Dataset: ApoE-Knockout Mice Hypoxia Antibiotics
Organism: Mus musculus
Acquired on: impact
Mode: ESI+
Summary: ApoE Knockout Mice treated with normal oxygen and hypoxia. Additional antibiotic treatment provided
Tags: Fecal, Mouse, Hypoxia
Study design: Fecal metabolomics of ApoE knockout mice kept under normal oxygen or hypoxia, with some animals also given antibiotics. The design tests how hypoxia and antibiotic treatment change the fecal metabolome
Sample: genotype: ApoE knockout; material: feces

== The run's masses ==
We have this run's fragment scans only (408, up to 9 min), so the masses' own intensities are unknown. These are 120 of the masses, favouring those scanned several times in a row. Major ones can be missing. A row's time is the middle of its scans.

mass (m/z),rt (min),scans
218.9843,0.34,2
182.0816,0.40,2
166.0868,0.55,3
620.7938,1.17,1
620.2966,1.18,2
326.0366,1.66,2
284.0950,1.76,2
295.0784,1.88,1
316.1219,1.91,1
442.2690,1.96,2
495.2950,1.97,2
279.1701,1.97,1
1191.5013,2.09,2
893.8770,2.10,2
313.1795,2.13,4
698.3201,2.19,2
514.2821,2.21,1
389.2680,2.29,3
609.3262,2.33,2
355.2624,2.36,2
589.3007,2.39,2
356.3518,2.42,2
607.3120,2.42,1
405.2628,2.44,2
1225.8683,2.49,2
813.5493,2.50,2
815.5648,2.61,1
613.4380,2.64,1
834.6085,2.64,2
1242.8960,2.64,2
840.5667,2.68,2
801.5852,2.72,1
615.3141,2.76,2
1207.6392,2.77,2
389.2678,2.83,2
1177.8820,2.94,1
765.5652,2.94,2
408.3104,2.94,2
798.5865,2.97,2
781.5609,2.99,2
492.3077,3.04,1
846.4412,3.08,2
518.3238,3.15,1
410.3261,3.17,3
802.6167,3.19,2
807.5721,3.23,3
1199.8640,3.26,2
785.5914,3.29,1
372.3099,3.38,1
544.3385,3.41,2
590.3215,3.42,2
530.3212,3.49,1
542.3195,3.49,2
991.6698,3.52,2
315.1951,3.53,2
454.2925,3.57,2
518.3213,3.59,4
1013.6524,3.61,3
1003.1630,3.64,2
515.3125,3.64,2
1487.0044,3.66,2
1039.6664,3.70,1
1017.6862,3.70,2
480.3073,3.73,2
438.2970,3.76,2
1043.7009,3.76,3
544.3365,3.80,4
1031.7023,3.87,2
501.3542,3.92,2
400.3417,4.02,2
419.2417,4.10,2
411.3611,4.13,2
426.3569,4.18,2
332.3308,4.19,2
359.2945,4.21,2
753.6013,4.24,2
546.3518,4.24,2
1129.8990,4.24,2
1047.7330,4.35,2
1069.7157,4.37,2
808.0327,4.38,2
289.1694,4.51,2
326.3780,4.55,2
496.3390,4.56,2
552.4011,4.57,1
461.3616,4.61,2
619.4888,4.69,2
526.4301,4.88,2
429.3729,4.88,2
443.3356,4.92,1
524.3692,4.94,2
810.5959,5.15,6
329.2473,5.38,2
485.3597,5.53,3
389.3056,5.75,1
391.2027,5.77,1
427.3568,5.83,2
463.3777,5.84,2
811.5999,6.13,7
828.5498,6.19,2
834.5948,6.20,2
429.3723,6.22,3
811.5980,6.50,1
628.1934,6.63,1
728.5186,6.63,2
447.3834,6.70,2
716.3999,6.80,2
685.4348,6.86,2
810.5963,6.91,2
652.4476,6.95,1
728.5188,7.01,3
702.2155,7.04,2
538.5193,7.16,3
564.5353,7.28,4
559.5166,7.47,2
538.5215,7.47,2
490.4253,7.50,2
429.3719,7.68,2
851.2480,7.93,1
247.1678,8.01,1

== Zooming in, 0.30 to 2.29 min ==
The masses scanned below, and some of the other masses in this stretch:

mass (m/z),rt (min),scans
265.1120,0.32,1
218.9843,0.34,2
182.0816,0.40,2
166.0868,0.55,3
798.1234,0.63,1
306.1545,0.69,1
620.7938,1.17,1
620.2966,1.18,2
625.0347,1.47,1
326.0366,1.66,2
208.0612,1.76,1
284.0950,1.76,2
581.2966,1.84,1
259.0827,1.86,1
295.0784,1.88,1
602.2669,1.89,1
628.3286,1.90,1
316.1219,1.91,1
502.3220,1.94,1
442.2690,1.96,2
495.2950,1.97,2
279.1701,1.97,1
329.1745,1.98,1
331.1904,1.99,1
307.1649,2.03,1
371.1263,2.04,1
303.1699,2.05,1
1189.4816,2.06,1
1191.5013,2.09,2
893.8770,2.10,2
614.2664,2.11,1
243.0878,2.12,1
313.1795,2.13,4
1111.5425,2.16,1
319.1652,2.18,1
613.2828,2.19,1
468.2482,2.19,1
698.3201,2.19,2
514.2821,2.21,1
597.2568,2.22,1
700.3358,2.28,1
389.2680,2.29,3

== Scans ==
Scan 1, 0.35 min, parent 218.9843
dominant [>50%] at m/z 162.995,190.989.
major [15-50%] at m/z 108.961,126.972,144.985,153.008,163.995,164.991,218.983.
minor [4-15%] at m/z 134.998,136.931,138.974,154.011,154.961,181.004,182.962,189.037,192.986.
Tentative composition C11H4ClO3+. Much of the strong signal is not assigned to this ion.

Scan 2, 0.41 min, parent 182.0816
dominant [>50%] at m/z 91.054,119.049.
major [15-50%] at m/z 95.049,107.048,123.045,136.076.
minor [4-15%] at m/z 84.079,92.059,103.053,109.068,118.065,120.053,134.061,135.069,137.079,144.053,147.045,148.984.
Formula C9H11NO3, ion [M+H]+. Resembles Tyrosine (NC(Cc1ccc(O)cc1)C(=O)O) but not peak for peak; possibly an isomer.
Peak assignments: 147.045: C9H7O2+; 136.076: C8H10NO+; 123.045: C7H7O2+; 119.049: C8H7O+; 107.048: C7H7O+; 95.049: C6H7O+; 91.054: C7H7+

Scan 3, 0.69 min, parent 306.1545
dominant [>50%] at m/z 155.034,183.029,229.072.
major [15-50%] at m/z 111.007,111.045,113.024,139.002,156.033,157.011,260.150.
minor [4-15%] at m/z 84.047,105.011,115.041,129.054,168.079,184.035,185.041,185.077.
Tentative composition C13H24NO7+. (p = 0.84).
Peak assignments: 260.150: C12H22NO5+; 229.072: C10H13O6+; 168.079: C9H12O3+•; 155.034: C7H7O4+; 129.054: C6H9O3+; 115.041: C8H5N+•; 113.024: C5H5O3+; 111.045: C6H7O2+

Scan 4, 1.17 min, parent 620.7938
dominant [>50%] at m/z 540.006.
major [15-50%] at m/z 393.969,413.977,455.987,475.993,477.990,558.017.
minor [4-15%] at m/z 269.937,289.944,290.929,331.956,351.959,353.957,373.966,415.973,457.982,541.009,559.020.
Reads as inorganic or metal-containing ion. (p = 0.80)

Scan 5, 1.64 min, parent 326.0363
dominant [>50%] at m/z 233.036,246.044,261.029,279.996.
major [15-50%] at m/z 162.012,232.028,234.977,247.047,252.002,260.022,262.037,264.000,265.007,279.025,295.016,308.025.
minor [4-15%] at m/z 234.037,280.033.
[M+H]+ of C11H11N5O3S2, probably Urothion, CSc1c(C(O)CO)sc2nc3nc(N)[nH]c(=O)c3nc12. (p = 0.75). Class: Pteridines and derivatives.
Structure candidates for C11H11N5O3S2 [M+H]+, most likely first: 0.75 Urothion, CSc1c(C(O)CO)sc2nc3nc(N)[nH]c(=O)c3nc12; 0.25 not listed
Peak assignments: 280.033: C10H10N5OS2+; 279.996: C9H6N5O2S2+; 279.025: C10H9N5OS2+•; 265.007: C9H7N5OS2+•; 264.000: C9H6N5OS2+; 252.002: C10H8N2O2S2+•; 246.044: C10H8N5OS+; 233.036: C9H7N5OS+•; 232.028: C9H6N5OS+; 162.012: C7H4N3S+

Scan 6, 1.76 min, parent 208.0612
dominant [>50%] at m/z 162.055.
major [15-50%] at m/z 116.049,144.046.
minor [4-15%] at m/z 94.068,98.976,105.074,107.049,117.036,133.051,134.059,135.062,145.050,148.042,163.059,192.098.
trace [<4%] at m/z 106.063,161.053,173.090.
Composition C10H10NO4+; not identified further. A better scan would help confirm this. (p = 0.98).
Peak assignments: 162.055: C9H8NO2+; 116.049: C8H6N+; 107.049: C7H7O+

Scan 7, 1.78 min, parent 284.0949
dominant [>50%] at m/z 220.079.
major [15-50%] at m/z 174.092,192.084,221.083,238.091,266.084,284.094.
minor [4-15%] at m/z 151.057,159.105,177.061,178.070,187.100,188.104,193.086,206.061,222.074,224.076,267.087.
Likely formula C13H17NO4S ([M+H]+, ion C13H18NO4S+). (p = 0.88).
Peak assignments: 284.094: C13H18NO4S+ (precursor); 266.084: C13H16NO3S+; 238.091: C12H16NO2S+; 220.079: C12H14NOS+; 192.084: C11H14NS+; 174.092: C11H12NO+; 151.057: C9H11S+

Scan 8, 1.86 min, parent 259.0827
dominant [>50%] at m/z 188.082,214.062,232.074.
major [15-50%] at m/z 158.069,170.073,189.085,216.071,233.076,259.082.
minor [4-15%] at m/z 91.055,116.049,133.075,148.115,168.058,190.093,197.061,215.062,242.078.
Tentative composition C12H11N4O3+. A better scan would help confirm this.

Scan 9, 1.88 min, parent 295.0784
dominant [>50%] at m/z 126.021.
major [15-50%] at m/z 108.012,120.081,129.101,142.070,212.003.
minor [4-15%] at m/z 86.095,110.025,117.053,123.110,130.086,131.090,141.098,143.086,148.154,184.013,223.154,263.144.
Likely formula C10H18N2O4S2 ([M+H]+, ion C10H19N2O4S2+). A better scan would help confirm this. (p = 0.70).
Structure candidates for C10H18N2O4S2 [M+H]+, most likely first: 0.30 CCC(C)C1=NC(C(=O)NCCS(=O)(=O)O)CS1; 0.70 not listed
Peak assignments: 184.013: C7H8N2S2+•; 131.090: C7H15S+; 130.086: C6H12NO2+; 129.101: C6H13N2O+; 120.081: C8H10N+; 108.012: C2H6NO2S+

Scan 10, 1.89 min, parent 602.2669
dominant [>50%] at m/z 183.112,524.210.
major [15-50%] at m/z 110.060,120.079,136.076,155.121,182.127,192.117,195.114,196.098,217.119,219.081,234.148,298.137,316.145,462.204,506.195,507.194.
Low-mass fragments fit 136.076 C8H10NO+, 110.060 C6H8NO+. Possible markers: 136.076 (tyrosine immonium). Formula: undetermined. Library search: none.

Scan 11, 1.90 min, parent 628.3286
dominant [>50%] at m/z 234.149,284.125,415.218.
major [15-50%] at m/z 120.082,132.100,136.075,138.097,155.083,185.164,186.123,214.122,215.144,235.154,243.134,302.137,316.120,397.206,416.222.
Likely formula C27H45N7O10 ([M+H]+, ion C27H46N7O10+). A better scan would help confirm this. (p = 0.89).
Peak assignments: 415.218: C18H31N4O7+; 243.134: C11H19N2O4+; 234.149: C14H20NO2+; 215.144: C15H19O+; 214.122: C12H14N4+•; 186.123: C8H16N3O2+; 136.075: C6H8N4+•

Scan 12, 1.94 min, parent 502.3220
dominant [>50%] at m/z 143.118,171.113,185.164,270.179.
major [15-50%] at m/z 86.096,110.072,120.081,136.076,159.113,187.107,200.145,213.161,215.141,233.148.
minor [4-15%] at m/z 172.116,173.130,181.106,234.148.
Likely formula C23H43N5O7 ([M+H]+, ion C23H44N5O7+). (p = 0.71).
Peak assignments: 270.179: C8H24N5O5+; 234.148: C14H20NO2+; 215.141: C13H17N3+•; 187.107: C8H15N2O3+; 181.106: C7H17O5+; 171.113: C8H15N2O2+; 159.113: C7H15N2O2+; 143.118: C7H15N2O+; 136.076: C8H10NO+; 120.081: C8H10N+; 110.072: C5H8N3+; 86.096: C5H12N+

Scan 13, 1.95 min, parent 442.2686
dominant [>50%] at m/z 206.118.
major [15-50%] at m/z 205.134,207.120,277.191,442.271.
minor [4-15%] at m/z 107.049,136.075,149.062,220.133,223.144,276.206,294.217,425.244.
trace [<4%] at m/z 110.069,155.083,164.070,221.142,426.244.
Likely formula C25H35N3O4 ([M+H]+, ion C25H36N3O4+). (p = 0.85). Class: Phenols.
Structure candidates for C25H35N3O4 [M+H]+, most likely first: 0.11 NCCCCN(CCCNC(=O)CCc1ccc(O)cc1)C(=O)CCc1ccc(O)cc1 (in silico); 0.05 O=C(CCc1ccc(O)cc1)NCCCCNCCCNC(=O)CCc1ccc(O)cc1 (in silico); 0.84 not listed
Peak assignments: 442.271: C25H36N3O4+ (precursor); 425.244: C25H33N2O4+; 294.217: C16H28N3O2+; 277.191: C16H25N2O2+; 276.206: C16H26N3O+; 223.144: C12H19N2O2+; 220.133: C13H18NO2+; 206.118: C12H16NO2+; 205.134: C12H17N2O+; 136.075: C8H10NO+; 107.049: C7H7O+

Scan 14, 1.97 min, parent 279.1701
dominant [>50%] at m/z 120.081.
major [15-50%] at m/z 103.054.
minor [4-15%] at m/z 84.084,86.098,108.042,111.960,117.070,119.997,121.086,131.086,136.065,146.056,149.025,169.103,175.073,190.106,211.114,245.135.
[M+H]+ of C15H22N2O3; a weak lead is Phenylalanylisoleucine, CCC(C)C(NC(=O)C(N)Cc1ccccc1)C(=O)O or something close to it. (p = 0.59). Class: Carboxylic acids and derivatives.
Peak assignments: 131.086: C10H11+; 120.081: C8H10N+; 117.070: C9H9+; 103.054: C8H7+

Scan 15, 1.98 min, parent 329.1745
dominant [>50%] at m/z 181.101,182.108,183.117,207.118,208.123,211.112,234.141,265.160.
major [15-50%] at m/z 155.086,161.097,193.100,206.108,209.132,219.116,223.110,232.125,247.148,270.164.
Composition C20H25O4+; not identified further. (p = 0.98).
Peak assignments: 265.160: C19H21O+; 247.148: C19H19+; 234.141: C18H18+•; 232.125: C18H16+•; 211.112: C15H15O+; 209.132: C16H17+; 207.118: C16H15+; 206.108: C16H14+•; 183.117: C14H15+; 181.101: C14H13+; 155.086: C12H11+

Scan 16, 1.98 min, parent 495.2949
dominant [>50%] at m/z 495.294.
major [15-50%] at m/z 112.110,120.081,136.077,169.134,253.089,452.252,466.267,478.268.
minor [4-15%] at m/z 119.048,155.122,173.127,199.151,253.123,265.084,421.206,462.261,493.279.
Tentative composition C28H39N4O4+. A better scan would help confirm this.

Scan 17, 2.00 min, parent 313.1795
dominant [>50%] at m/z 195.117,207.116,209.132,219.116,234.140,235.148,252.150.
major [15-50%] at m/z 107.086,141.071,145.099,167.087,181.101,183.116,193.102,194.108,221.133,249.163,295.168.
Formula only (level 4): ion C20H25O3+; adduct uncertain.
Peak assignments: 252.150: C18H20O+•; 249.163: C19H21+; 235.148: C18H19+; 234.140: C18H18+•; 221.133: C17H17+; 219.116: C17H15+; 209.132: C16H17+; 207.116: C16H15+; 195.117: C15H15+; 193.102: C15H13+; 183.116: C14H15+; 181.101: C14H13+; 141.071: C11H9+; 107.086: C8H11+

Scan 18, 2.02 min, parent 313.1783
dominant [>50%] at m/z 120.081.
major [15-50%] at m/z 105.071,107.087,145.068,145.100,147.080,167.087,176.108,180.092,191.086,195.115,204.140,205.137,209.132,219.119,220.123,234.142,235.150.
Low-mass fragments fit 120.081 C8H10N+, 105.071 C8H9+. Possible markers: 120.081 (phenylalanine immonium). Formula: undetermined. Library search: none.

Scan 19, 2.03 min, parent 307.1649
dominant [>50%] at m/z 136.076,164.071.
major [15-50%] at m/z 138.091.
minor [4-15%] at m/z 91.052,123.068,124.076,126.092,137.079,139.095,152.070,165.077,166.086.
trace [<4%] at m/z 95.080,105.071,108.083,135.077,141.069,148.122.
Tentative composition C16H23N2O4+. A better scan would help confirm this. (p = 0.73).
Peak assignments: 166.086: C9H12NO2+; 164.071: C9H10NO2+; 152.070: C8H10NO2+; 138.091: C8H12NO+; 136.076: C8H10NO+; 126.092: C7H12NO+; 124.076: C7H10NO+

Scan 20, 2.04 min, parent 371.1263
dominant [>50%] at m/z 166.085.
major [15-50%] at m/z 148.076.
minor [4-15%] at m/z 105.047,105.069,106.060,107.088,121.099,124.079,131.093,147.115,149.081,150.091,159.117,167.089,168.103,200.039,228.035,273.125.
Low-mass fragments fit 159.117 C12H15+, 105.069 C8H9+. Formula: undetermined. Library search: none.

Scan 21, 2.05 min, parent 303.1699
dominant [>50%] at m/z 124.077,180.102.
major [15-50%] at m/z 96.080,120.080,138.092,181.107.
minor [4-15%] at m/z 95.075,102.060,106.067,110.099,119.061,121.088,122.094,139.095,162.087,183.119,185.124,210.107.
Likely formula C17H22N2O3 ([M+H]+, ion C17H23N2O3+). (p = 0.90).
Peak assignments: 180.102: C10H14NO2+; 138.092: C8H12NO+; 124.077: C7H10NO+; 121.088: C8H11N+•; 120.080: C8H10N+; 119.061: C7H7N2+; 96.080: C6H10N+

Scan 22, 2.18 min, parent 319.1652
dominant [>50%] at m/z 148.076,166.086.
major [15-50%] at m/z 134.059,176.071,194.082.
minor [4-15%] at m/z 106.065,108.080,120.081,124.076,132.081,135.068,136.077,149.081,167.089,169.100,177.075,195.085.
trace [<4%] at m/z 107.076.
Likely formula C17H22N2O4 ([M+H]+, ion C17H23N2O4+). (p = 0.86).
Peak assignments: 194.082: C10H12NO3+; 176.071: C10H10NO2+; 166.086: C9H12NO2+; 148.076: C9H10NO+; 136.077: C8H10NO+; 135.068: C8H9NO+•; 134.059: C8H8NO+; 132.081: C9H10N+; 124.076: C7H10NO+; 120.081: C8H10N+; 108.080: C7H10N+; 106.065: C7H8N+

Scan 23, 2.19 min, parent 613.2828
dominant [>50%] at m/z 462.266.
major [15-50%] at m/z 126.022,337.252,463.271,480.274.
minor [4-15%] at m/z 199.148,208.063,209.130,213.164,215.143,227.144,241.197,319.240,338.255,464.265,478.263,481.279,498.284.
[M+NH4]+ of C26H45NO10S2; a weak lead is 3-Sulfocholyltaurine, CC(CCC(=O)NCCS(=O)(=O)O)C1CCC2C3C(O)CC4CC(OS(=O)(=O)O)CCC4(C)C3CC(O)C12C or something close to it. (p = 0.52). Class: Steroids and steroid derivatives.
Structure candidates for C26H45NO10S2 [M+NH4]+, most likely first: 0.28 3-Sulfocholyltaurine, CC(CCC(=O)NCCS(=O)(=O)O)C1CCC2C3C(O)CC4CC(OS(=O)(=O)O)CCC4(C)C3CC(O)C12C; 0.14 CC(CCC(=O)NCCS(=O)(=O)O)C1CCC2C3C(OS(=O)(=O)O)CC4CC(O)CCC4(C)C3CC(O)C12C; 0.03 CC(CCC(=O)NCCS(=O)(=O)O)C1CCC2C3C(O)CC4CC(O)CCC4(C)C3CC(OS(=O)(=O)O)C12C (in silico); 0.55 not listed
Peak assignments: 478.263: C22H40NO10+; 464.265: C25H38NO7+; 227.144: C16H19O+; 215.143: C15H19O+; 213.164: C16H21+; 199.148: C15H19+; 126.022: C2H8NO3S+

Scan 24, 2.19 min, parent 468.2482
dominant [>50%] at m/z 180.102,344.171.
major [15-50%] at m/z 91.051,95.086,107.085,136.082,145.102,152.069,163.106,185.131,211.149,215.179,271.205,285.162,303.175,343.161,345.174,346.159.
Low-mass fragments fit 107.085 C8H11+, 95.086 C7H11+. Formula: undetermined. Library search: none.

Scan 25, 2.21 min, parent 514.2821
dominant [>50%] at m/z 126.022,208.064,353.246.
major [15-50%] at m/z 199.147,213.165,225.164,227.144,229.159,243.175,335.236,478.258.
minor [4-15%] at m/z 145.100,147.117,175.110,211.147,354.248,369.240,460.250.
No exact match. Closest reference: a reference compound, CC(CCC(=O)NCCS(=O)(=O)O)C1CCC2C3C=CC4CC(=O)CCC4(C)C3CC(O)C12C ([M+H]+ 496.2727), shifted by +18.0106 (+H2O). Ion formula C26H44NO7S+. Likely change: water added: a hydrated form, or a less dehydrated ion of the same compound. Treat the relationship as a lead only.
Peak assignments: 353.246: C24H33O2+; 335.236: C24H31O+; 243.175: C17H23O+; 229.159: C16H21O+; 227.144: C16H19O+; 225.164: C17H21+; 213.165: C16H21+; 208.064: C7H14NO4S+; 147.117: C11H15+; 145.100: C11H13+; 126.022: C2H8NO3S+

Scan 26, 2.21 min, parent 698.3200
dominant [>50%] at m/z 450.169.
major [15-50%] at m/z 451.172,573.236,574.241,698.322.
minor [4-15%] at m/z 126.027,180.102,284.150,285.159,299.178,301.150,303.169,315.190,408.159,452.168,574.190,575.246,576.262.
Likely formula C35H47N5O8S ([M+H]+, ion C35H48N5O8S+). (p = 0.71).
Structure candidates for C35H47N5O8S [M+H]+, most likely first: 0.15 C=CC1=C(C)C(Cc2[nH]c(Cc3[nH]c(CC4NC(=O)C(CC)=C4C)c(C)c3CCC(=O)O)c(CCC(=O)NCCS(=O)(=O)O)c2C)NC1=O (in silico); 0.85 not listed
Peak assignments: 698.322: C35H48N5O8S+ (precursor); 574.241: C32H36N3O5S+; 573.236: C28H37N4O7S+; 450.169: C21H28N3O6S+; 408.159: C19H26N3O5S+; 301.150: C12H21N4O5+; 180.102: C10H14NO2+

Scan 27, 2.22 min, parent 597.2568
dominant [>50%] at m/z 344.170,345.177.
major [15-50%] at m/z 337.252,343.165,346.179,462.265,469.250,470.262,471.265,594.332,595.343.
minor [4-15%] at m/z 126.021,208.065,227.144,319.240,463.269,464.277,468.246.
Tentative composition C27H46KN2O8S+. (p = 0.58).
Structure candidates for C27H46N2O8S [M+K]+, most likely first: 0.17 CC(CCC(=O)NCCS(=O)(=O)O)C1CCC2C3C(O)CC4CC(OC(N)=O)CCC4(C)C3CC(O)C12C (in silico); 0.83 not listed
Peak assignments: 469.250: C22H42KN2O4S+; 464.277: C24H43KNO5+; 344.170: C16H26NO7+; 343.165: C14H28KN2O5+; 227.144: C16H19O+; 126.021: C2H8NO3S+

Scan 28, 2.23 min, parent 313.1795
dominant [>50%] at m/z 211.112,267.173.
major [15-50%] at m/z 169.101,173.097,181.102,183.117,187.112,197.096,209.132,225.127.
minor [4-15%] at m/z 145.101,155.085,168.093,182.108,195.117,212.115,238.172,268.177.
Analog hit: 9-hydroxy-1,4a-dimethyl-7-propan-2-yl-2,3,4,9,10,10a-hexahydrophenanthrene-1-carboxylic acid | CC(C)c1ccc2c(c1)C(O)CC1C(C)(C(=O)O)CCCC21C | [M+H-H2O]+ | delta +13.9793 | +O -H2. That gives C20H25O3+. Treat the relationship as a lead only.
Peak assignments: 267.173: C19H23O+; 225.127: C16H17O+; 211.112: C15H15O+; 209.132: C16H17+; 197.096: C14H13O+; 195.117: C15H15+; 187.112: C13H15O+; 183.117: C14H15+; 181.102: C14H13+; 173.097: C12H13O+; 169.101: C13H13+; 168.093: C13H12+•; 145.101: C11H13+

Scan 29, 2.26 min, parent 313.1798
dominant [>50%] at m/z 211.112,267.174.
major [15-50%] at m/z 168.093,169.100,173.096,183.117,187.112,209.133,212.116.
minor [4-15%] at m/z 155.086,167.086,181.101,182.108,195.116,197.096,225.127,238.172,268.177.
Level 3: related to the [M+H-H2O]+ ion of 9-hydroxy-1,4a-dimethyl-7-propan-2-yl-2,3,4,9,10,10a-hexahydrophenanthrene-1-carboxylic acid, CC(C)c1ccc2c(c1)C(O)CC1C(C)(C(=O)O)CCCC21C, with +O -H2 (+13.9793 Da). That gives C20H25O3+. The scaffold is a hypothesis.
Peak assignments: 267.174: C19H23O+; 225.127: C16H17O+; 211.112: C15H15O+; 209.133: C16H17+; 197.096: C14H13O+; 195.116: C15H15+; 187.112: C13H15O+; 183.117: C14H15+; 182.108: C14H14+•; 181.101: C14H13+; 173.096: C12H13O+; 168.093: C13H12+•; 167.086: C13H11+; 155.086: C12H11+

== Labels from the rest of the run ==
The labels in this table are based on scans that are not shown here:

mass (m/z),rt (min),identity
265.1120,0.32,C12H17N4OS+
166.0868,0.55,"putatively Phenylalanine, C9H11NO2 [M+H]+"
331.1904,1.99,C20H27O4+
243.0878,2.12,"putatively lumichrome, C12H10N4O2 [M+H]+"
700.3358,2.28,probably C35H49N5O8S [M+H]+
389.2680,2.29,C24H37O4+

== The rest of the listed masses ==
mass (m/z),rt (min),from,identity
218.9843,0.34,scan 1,tentatively C11H4ClO3+ (the spectrum may be mixed)
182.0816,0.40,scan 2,"tentatively Tyrosine or an isomer, C9H11NO3 [M+H]+"
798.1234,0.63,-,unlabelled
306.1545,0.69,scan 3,tentatively C13H24NO7+
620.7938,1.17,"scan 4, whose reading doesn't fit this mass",unlabelled
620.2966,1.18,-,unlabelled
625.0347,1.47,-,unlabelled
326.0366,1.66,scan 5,"likely Urothion, C11H11N5O3S2 [M+H]+"
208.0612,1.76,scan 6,probably C10H10NO4+
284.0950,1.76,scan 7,probably C13H17NO4S [M+H]+
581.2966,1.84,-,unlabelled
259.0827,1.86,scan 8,tentatively C12H11N4O3+
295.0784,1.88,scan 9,probably C10H18N2O4S2 [M+H]+
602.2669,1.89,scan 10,unlabelled
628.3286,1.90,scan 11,probably C27H45N7O10 [M+H]+
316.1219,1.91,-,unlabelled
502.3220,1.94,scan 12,probably C23H43N5O7 [M+H]+
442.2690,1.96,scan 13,probably C25H35N3O4 [M+H]+
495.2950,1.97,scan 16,tentatively C28H39N4O4+
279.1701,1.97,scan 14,"tentatively Phenylalanylisoleucine or an isomer, C15H22N2O3 [M+H]+"
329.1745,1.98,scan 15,C20H25O4+
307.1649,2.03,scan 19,tentatively C16H23N2O4+
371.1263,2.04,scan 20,unlabelled
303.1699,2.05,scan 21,probably C17H22N2O3 [M+H]+
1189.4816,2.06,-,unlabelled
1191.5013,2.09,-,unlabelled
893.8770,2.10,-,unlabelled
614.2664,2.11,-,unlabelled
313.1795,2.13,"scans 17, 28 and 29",C20H25O3+
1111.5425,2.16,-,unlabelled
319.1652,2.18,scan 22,probably C17H22N2O4 [M+H]+
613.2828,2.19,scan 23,"tentatively 3-Sulfocholyltaurine or an isomer, C26H45NO10S2 [M+NH4]+"
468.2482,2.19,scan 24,unlabelled
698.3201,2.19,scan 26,probably C35H47N5O8S [M+H]+
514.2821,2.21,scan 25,C26H44NO7S+
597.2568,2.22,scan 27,tentatively C27H46KN2O8S+